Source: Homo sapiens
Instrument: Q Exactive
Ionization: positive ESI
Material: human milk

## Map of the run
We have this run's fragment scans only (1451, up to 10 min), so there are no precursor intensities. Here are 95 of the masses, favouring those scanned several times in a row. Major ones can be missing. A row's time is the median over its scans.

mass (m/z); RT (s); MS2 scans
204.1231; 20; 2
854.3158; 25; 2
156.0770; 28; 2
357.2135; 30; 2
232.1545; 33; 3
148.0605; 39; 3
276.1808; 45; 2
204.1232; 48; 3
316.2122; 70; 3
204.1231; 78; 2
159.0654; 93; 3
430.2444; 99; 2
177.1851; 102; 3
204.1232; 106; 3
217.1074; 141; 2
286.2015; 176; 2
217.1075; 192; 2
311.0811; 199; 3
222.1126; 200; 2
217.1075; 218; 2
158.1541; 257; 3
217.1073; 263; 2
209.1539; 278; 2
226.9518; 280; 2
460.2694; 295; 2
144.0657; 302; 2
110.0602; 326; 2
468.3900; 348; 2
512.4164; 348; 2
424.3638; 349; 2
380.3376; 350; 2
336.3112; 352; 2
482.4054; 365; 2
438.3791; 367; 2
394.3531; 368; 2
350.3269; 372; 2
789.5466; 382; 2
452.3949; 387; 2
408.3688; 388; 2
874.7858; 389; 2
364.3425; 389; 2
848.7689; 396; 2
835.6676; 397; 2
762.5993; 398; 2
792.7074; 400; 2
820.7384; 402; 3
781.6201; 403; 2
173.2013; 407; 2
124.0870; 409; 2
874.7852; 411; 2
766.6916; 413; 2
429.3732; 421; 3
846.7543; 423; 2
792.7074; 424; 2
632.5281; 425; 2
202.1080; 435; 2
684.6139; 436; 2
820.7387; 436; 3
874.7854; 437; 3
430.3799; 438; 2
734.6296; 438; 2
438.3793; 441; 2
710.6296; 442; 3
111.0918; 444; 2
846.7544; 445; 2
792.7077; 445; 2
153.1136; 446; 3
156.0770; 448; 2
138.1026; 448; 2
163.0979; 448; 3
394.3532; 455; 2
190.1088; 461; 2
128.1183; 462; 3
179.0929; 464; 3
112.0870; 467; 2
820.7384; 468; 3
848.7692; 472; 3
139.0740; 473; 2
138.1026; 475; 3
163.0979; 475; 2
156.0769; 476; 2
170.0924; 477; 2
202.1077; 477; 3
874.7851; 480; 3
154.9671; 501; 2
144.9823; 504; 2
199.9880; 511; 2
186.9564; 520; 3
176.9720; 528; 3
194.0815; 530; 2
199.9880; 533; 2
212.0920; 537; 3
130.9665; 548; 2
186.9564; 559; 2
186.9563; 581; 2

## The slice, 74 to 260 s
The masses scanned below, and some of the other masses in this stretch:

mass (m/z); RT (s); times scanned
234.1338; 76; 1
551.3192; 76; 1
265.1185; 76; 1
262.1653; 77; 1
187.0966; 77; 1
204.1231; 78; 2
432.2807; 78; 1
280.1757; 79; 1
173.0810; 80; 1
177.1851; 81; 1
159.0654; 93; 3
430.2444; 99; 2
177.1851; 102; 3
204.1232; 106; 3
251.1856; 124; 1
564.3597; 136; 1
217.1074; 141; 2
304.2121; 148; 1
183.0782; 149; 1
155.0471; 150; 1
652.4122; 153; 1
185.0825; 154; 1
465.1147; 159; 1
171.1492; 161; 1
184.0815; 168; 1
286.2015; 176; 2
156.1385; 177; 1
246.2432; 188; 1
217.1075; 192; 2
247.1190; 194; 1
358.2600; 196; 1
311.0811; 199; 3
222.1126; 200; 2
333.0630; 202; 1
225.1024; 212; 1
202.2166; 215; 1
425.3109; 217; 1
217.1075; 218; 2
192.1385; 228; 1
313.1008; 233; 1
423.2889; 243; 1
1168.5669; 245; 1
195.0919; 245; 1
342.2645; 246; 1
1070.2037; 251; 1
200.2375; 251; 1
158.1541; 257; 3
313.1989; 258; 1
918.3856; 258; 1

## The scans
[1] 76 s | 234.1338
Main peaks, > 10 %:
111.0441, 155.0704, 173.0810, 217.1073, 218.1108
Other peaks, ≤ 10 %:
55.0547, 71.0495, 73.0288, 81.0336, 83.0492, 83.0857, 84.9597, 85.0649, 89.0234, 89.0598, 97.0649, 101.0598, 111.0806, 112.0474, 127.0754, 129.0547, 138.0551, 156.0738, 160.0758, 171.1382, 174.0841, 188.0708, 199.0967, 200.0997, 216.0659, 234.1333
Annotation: Ion formula C10H20NO5+; adduct and structure open. (p = 1.00).
Annotated peaks: 234.1333 = precursor; 217.1073 = C10H17O5+ (loss of NH3); 199.0967 = C10H15O4+ (loss of H2O + NH3); 173.0810 = C8H13O4+ (loss of C2H7NO); 155.0704 = C8H11O3+; 129.0547 = C6H9O3+; 111.0441 = C6H7O2+; 101.0598 = C5H9O2+; 89.0598 = C4H9O2+; 83.0492 = C5H7O+

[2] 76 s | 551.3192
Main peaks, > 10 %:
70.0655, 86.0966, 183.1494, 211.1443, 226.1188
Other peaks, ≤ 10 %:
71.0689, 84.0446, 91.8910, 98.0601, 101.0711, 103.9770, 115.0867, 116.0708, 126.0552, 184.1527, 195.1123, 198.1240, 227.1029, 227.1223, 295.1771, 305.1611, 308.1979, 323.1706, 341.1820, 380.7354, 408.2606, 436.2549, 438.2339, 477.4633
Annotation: Likely formula C26H42N6O7 ([M+H]+, ion C26H43N6O7+). (p = 1.00). Class: Polypeptides.
Annotated peaks: 438.2339 = C20H32N5O6+; 341.1820 = C15H25N4O5+; 226.1188 = C10H16N3O3+; 211.1443 = C11H19N2O2+; 198.1240 = C9H16N3O2+; 183.1494 = C10H19N2O+; 126.0552 = C6H8NO2+; 115.0867 = C5H11N2O+; 101.0711 = C4H9N2O+; 98.0601 = C5H8NO+; 86.0966 = C5H12N+; 70.0655 = C4H8N+

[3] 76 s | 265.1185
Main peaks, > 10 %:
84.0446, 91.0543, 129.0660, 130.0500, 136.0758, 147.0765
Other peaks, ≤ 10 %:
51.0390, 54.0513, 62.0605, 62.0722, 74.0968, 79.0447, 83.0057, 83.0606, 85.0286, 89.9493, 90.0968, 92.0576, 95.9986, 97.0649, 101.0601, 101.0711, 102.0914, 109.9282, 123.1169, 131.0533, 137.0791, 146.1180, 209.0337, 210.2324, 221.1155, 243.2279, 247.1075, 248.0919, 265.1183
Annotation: [M+H]+, C13H16N2O4, C(=O)(Cc1ccccc1)NC(CCC(N)=O)C(=O)O, Phenylacetylglutamine [level 2]. (Carboxylic acids and derivatives).
Annotated peaks: 265.1183 = precursor; 248.0919 = C13H14NO4+ (loss of NH3); 247.1075 = C13H15N2O3+ (loss of H2O); 147.0765 = C5H11N2O3+ from *NC(CCC(N)=O)C(=O)O; 136.0758 = C8H10NO+ from *NC(=O)Cc1ccccc1; 130.0500 = C5H8NO3+ from *C(CCC(N)=O)C(=O)O; 129.0660 = C5H9N2O2+; 101.0711 = C4H9N2O+; 91.0543 = C7H7+ benzyl/tropylium; 84.0446 = C4H6NO+; 83.0606 = C4H7N2+

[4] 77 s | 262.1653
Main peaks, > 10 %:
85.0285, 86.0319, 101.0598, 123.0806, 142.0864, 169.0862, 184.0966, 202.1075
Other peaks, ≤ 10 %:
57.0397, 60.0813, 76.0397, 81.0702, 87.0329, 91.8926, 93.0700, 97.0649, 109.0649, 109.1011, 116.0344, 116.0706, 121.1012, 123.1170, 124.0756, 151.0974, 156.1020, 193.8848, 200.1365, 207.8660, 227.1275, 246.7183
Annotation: [M+H]+ of CAR 5:0;O, C12H23NO5 (rule-based lipid annotation).
Annotated peaks: 227.1275 = C12H19O4+ (loss of H2O + NH3); 202.1075 = C9H16NO4+ (loss of C3H8O); 184.0966 = C9H14NO3+; 169.0862 = C9H13O3+; 156.1020 = C8H14NO2+; 151.0974 = C6H15O4+; 142.0864 = C7H12NO2+; 124.0756 = C7H10NO+; 123.1170 = C9H15+; 123.0806 = C8H11O+; 121.1012 = C9H13+; 116.0706 = C5H10NO2+; 116.0344 = C4H6NO3+; 109.1011 = C8H13+; 109.0649 = C7H9O+; 101.0598 = C5H9O2+; 97.0649 = C6H9O+; 93.0700 = C7H9+; 85.0285 = C4H5O2+; 81.0702 = C6H9+; 76.0397 = C2H6NO2+; 60.0813 = C3H10N+

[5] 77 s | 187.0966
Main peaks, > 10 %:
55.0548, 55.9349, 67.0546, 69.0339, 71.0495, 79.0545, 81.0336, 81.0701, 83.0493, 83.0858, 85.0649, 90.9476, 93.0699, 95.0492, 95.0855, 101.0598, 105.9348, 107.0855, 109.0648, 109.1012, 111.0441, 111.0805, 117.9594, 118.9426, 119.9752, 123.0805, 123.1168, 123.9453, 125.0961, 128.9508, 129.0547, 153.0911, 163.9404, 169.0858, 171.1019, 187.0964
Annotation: Ion formula C9H15O4+; adduct and structure open. (p = 1.00).
Annotated peaks: 187.0964 = precursor; 169.0858 = C9H13O3+ (loss of H2O); 129.0547 = C6H9O3+ (loss of C3H6O); 125.0961 = C8H13O+ (loss of CH2O3); 123.0805 = C8H11O+ (loss of CH2O2 + H2O); 111.0805 = C7H11O+ (loss of C2H4O3); 111.0441 = C6H7O2+ (loss of C3H8O2); 109.1012 = C8H13+ (loss of CH2O4); 109.0648 = C7H9O+ (loss of C2H6O3); 107.0855 = C8H11+ (loss of CH4O4); 101.0598 = C5H9O2+ (loss of C4H6O2); 95.0855 = C7H11+ (loss of C2H4O4); 95.0492 = C6H7O+ (loss of C3H8O3); 93.0699 = C7H9+ (loss of C2H6O4); 85.0649 = C5H9O+; 83.0858 = C6H11+; 83.0493 = C5H7O+; 81.0701 = C6H9+; 81.0336 = C5H5O+; 79.0545 = C6H7+; 71.0495 = C4H7O+; 69.0339 = C4H5O+; 67.0546 = C5H7+; 55.0548 = C4H7+

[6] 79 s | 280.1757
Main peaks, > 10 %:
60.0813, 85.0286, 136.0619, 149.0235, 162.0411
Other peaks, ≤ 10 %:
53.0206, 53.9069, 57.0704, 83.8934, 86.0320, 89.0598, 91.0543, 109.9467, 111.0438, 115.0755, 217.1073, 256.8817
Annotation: Tentative composition C12H26NO6+. This ion alone may not settle the call. (p = 0.75).
Annotated peaks: 217.1073 = C10H17O5+; 115.0755 = C6H11O2+; 111.0438 = C6H7O2+; 91.0543 = C7H7+; 89.0598 = C4H9O2+; 85.0286 = C4H5O2+; 60.0813 = C3H10N+; 57.0704 = C4H9+

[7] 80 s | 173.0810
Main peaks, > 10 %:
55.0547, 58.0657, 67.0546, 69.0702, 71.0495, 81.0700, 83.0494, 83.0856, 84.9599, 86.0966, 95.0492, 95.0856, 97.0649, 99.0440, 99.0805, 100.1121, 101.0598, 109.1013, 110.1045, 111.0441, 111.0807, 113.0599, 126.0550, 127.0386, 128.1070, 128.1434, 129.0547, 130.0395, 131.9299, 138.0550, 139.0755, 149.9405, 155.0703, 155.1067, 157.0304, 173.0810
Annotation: Precursor ion composition C8H13O4+; no structure assigned.
Annotated peaks: 173.0810 = precursor; 155.0703 = C8H11O3+ (loss of H2O); 129.0547 = C6H9O3+ (loss of C2H4O); 127.0386 = C6H7O3+ (loss of C2H6O); 113.0599 = C6H9O2+ (loss of C2H4O2); 111.0807 = C7H11O+ (loss of CH2O3); 111.0441 = C6H7O2+ (loss of C2H6O2); 101.0598 = C5H9O2+ (loss of C3H4O2); 99.0805 = C6H11O+ (loss of C2H2O3); 99.0440 = C5H7O2+ (loss of C3H6O2); 97.0649 = C6H9O+ (loss of C2H4O3); 95.0856 = C7H11+ (loss of CH2O4); 95.0492 = C6H7O+ (loss of C2H6O3); 83.0856 = C6H11+ (loss of C2H2O4); 83.0494 = C5H7O+ (loss of C3H6O3); 81.0700 = C6H9+ (loss of C2H4O4); 71.0495 = C4H7O+; 69.0702 = C5H9+; 67.0546 = C5H7+; 55.0547 = C4H7+

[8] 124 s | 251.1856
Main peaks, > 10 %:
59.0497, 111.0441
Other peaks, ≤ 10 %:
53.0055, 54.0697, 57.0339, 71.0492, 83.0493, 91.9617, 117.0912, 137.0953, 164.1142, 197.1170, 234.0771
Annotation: Likely formula C12H26O5 ([M+H]+, ion C12H27O5+). (p = 0.93). Class: Organooxygen compounds.
Annotated peaks: 137.0953 = C9H13O+; 117.0912 = C6H13O2+; 111.0441 = C6H7O2+; 83.0493 = C5H7O+; 71.0492 = C4H7O+; 59.0497 = C3H7O+; 57.0339 = C3H5O+
Possible structures for C12H26O5 [M+H]+ (probability): Tetrapropylene glycol, CC(O)COC(C)COC(C)COC(C)CO: 53%; CC(O)COC(C)COCC(C)OCC(C)O: 6%; 1-[2-[2-(2-hydroxypropoxy)propoxy]propoxy]propan-2-ol, CC(O)COCC(C)OCC(C)OCC(C)O: 5%; CC(O)COCC(C)OC(C)COCC(C)O: 5%; 3-[3-[3-(3-hydroxypropoxy)propoxy]propoxy]propan-1-ol, OCCCOCCCOCCCOCCCO: 5%; not listed: 26%

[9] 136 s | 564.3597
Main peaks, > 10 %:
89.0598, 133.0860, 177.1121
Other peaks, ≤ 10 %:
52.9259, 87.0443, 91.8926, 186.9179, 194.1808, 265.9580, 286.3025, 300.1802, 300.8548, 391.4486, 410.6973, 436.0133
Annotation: Low-mass fragments fit 133.0860 C6H13O3+, 89.0598 C4H9O2+, 87.0443 C4H7O2+. Possible markers: 133.0860 (polyethylene glycol unit), 89.0598 (polyethylene glycol unit). Formula: undetermined. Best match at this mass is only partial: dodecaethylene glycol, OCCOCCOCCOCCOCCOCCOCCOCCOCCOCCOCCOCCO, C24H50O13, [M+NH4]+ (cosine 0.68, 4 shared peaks).

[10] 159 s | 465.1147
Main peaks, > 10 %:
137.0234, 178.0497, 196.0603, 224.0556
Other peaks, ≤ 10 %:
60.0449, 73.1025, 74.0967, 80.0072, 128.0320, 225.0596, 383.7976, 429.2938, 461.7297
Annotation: [M+H]+ of C20H20N2O11; best candidate, uncertain: 2,3-dihydroxy-N-benzoylserine dimer, O=C(NC(COC(=O)C(CO)NC(=O)c1cccc(O)c1O)C(=O)O)c1cccc(O)c1O. (p = 0.55).
Annotated peaks: 224.0556 = C10H10NO5+; 196.0603 = C9H10NO4+; 178.0497 = C9H8NO3+; 137.0234 = C7H5O3+; 60.0449 = C2H6NO+
Possible structures for C20H20N2O11 [M+H]+ (probability): 2,3-dihydroxy-N-benzoylserine dimer, O=C(NC(COC(=O)C(CO)NC(=O)c1cccc(O)c1O)C(=O)O)c1cccc(O)c1O: 55%; not listed: 45%

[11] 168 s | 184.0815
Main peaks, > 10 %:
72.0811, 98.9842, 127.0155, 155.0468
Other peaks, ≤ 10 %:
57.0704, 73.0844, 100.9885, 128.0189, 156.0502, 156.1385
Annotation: Likely Triethyl phosphate, CCOP(=O)(OCC)OCC (C6H15O4P, [M+H]+). (p = 0.75) Class: Organic phosphoric acids and derivatives. The selected precursor is its M+1 isotope peak.

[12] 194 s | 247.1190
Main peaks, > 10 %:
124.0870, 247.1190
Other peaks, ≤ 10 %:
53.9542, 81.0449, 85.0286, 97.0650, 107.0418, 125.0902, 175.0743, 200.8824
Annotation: Likely formula C12H14N4O2 ([M+H]+, ion C12H15N4O2+). (p = 0.74).
Annotated peaks: 247.1190 = precursor; 175.0743 = C9H9N3O+•; 124.0870 = C6H10N3+; 97.0650 = C6H9O+; 85.0286 = C4H5O2+; 81.0449 = C4H5N2+

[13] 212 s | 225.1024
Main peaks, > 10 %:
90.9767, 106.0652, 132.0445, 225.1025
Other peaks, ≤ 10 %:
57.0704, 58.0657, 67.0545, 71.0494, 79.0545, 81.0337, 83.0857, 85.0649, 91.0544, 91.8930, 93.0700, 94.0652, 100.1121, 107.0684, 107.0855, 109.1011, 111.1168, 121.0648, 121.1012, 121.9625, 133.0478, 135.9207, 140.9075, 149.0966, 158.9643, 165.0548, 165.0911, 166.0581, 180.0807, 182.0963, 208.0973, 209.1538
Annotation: Tentative composition C14H13N2O+. (p = 0.80).
Annotated peaks: 225.1025 = precursor; 132.0445 = C8H6NO+ (loss of C6H7N); 106.0652 = C7H8N+; 93.0700 = C7H9+

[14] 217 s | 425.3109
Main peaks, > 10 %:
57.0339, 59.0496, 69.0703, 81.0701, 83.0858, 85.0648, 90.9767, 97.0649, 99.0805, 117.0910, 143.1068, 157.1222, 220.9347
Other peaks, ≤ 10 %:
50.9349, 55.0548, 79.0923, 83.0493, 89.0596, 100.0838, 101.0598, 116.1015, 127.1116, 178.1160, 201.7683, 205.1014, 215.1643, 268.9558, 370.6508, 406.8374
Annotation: Tentatively PPG (7), CC(O)COC(C)COC(C)COC(C)COC(C)COC(C)COC(C)CO or a related isomer (C21H44O8, [M+H]+). (p = 0.56). Class: Organooxygen compounds.
Annotated peaks: 215.1643 = C12H23O3+; 157.1222 = C9H17O2+; 143.1068 = C8H15O2+; 127.1116 = C8H15O+; 117.0910 = C6H13O2+; 101.0598 = C5H9O2+; 99.0805 = C6H11O+; 97.0649 = C6H9O+; 89.0596 = C4H9O2+; 85.0648 = C5H9O+; 83.0858 = C6H11+; 83.0493 = C5H7O+; 81.0701 = C6H9+; 69.0703 = C5H9+; 59.0496 = C3H7O+; 57.0339 = C3H5O+; 55.0548 = C4H7+
Possible structures for C21H44O8 [M+H]+ (probability): PPG (7), CC(O)COC(C)COC(C)COC(C)COC(C)COC(C)COC(C)CO: 10%; not listed: 90%

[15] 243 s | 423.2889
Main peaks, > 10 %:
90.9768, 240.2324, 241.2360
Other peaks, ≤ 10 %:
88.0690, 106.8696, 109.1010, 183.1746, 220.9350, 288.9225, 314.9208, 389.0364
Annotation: [M+H]+ of C20H42N2O5S; probably CCCCCCCCCCCC(=O)NCCC[N+](C)(C)CC(O)CS(=O)(=O)[O-] or a near isomer. (p = 0.74).
Annotated peaks: 240.2324 = C15H30NO+

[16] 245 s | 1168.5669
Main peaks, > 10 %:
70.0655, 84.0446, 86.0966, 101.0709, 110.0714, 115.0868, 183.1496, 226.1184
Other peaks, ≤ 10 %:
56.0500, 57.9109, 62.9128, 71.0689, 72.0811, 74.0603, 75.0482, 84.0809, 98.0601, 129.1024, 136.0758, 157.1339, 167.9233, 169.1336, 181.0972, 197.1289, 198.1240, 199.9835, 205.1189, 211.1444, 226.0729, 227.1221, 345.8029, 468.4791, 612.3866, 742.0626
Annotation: Low-mass fragments fit 129.1024 C6H13N2O+, 115.0868 C5H11N2O+, 110.0714 C5H8N3+, 101.0709 C4H9N2O+, 86.0966 C5H12N+, 84.0809 C5H10N+, 84.0446 C4H6NO+, 72.0811 C4H10N+, 70.0655 C4H8N+. Possible markers: 110.0714 (histidine immonium), 86.0966 (leucine or isoleucine immonium), 84.0446 (glutamate or glutamine fragment). Formula: undetermined. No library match.

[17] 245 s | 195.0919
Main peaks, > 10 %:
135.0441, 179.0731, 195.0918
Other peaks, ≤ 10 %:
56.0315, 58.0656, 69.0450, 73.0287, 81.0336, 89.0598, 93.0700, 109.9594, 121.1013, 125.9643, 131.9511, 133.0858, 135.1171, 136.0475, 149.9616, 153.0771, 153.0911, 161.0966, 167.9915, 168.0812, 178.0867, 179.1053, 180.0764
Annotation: Tentative composition C13H11N2+.

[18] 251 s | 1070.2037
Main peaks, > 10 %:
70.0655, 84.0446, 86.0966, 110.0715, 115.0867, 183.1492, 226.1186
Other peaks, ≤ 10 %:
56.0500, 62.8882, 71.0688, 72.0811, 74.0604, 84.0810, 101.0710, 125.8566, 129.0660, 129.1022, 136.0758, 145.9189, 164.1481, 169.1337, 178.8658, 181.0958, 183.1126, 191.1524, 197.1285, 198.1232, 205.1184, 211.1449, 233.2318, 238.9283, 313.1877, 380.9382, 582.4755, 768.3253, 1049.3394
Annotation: Low-mass fragments fit 169.1337 C9H17N2O+, 129.1022 C6H13N2O+, 115.0867 C5H11N2O+, 110.0715 C5H8N3+, 101.0710 C4H9N2O+, 86.0966 C5H12N+, 84.0810 C5H10N+, 84.0446 C4H6NO+, 72.0811 C4H10N+, 70.0655 C4H8N+. Possible markers: 86.0966 (leucine or isoleucine immonium), 84.0446 (glutamate or glutamine fragment), 70.0655 (proline immonium). Formula: undetermined. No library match.

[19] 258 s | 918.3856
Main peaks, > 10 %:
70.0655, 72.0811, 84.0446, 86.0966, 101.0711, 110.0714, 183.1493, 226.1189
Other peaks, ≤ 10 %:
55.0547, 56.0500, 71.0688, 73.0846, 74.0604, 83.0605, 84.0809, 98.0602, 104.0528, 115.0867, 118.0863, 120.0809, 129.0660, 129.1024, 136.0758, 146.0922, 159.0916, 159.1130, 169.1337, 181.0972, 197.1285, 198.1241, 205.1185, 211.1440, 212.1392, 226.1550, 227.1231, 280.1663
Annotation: Low-mass fragments fit 115.0867 C5H11N2O+, 110.0714 C5H8N3+, 101.0711 C4H9N2O+, 86.0966 C5H12N+, 84.0446 C4H6NO+, 72.0811 C4H10N+, 70.0655 C4H8N+. Possible markers: 86.0966 (leucine or isoleucine immonium), 84.0446 (glutamate or glutamine fragment), 70.0655 (proline immonium). Formula: undetermined. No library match.

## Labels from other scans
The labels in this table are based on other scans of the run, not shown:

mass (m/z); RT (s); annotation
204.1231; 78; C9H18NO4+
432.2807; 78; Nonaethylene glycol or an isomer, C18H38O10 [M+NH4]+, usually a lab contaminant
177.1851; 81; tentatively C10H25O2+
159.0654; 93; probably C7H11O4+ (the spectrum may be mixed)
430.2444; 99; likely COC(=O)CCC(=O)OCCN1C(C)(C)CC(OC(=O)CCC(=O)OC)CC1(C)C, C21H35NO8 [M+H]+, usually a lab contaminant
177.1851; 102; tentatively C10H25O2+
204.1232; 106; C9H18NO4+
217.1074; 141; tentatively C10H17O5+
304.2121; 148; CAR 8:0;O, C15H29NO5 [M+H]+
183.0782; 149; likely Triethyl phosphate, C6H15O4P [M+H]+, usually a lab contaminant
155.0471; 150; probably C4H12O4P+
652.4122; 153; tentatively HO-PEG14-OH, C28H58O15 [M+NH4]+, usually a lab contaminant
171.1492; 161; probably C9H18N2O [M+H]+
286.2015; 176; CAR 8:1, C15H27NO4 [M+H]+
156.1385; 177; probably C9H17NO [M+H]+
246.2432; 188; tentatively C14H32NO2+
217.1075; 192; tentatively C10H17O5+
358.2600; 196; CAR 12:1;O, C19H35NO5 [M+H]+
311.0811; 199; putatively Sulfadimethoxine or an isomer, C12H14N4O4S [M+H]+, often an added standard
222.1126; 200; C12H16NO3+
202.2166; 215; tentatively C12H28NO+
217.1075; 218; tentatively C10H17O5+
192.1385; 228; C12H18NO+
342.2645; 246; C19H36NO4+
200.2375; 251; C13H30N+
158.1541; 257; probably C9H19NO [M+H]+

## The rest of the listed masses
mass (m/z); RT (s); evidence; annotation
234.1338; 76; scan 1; C10H20NO5+
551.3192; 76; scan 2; probably C26H42N6O7 [M+H]+
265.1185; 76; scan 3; putatively Phenylacetylglutamine, C13H16N2O4 [M+H]+
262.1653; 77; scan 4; CAR 5:0;O, C12H23NO5 [M+H]+
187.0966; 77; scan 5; C9H15O4+
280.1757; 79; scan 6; tentatively C12H26NO6+
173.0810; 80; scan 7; C8H13O4+
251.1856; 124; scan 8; probably C12H26O5 [M+H]+
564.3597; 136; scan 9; unknown
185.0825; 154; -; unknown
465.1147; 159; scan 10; tentatively 2,3-dihydroxy-N-benzoylserine dimer, C20H20N2O11 [M+H]+
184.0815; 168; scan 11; perhaps an isotope peak of C6H16O4P+
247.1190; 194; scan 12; probably C12H14N4O2 [M+H]+
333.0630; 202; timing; probably [M+Na]+ of the molecule that gives 311.0811 (putatively Sulfadimethoxine or an isomer), often an added standard
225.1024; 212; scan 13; tentatively C14H13N2O+
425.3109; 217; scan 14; tentatively PPG (7) or an isomer, C21H44O8 [M+H]+, usually a lab contaminant
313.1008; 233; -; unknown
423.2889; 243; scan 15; likely CCCCCCCCCCCC(=O)NCCC[N+](C)(C)CC(O)CS(=O)(=O)[O-] or an isomer, C20H42N2O5S [M+H]+, usually a lab contaminant
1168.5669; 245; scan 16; unknown
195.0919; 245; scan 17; tentatively C13H11N2+
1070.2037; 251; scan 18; unknown
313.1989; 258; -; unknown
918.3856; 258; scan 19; unknown

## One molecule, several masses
- At 199 s, 2 masses probably come from one molecule, putatively Sulfadimethoxine or an isomer (C12H14N4O4S), often an added standard: 311.0811 [M+H]+ and 333.0630 [M+Na]+.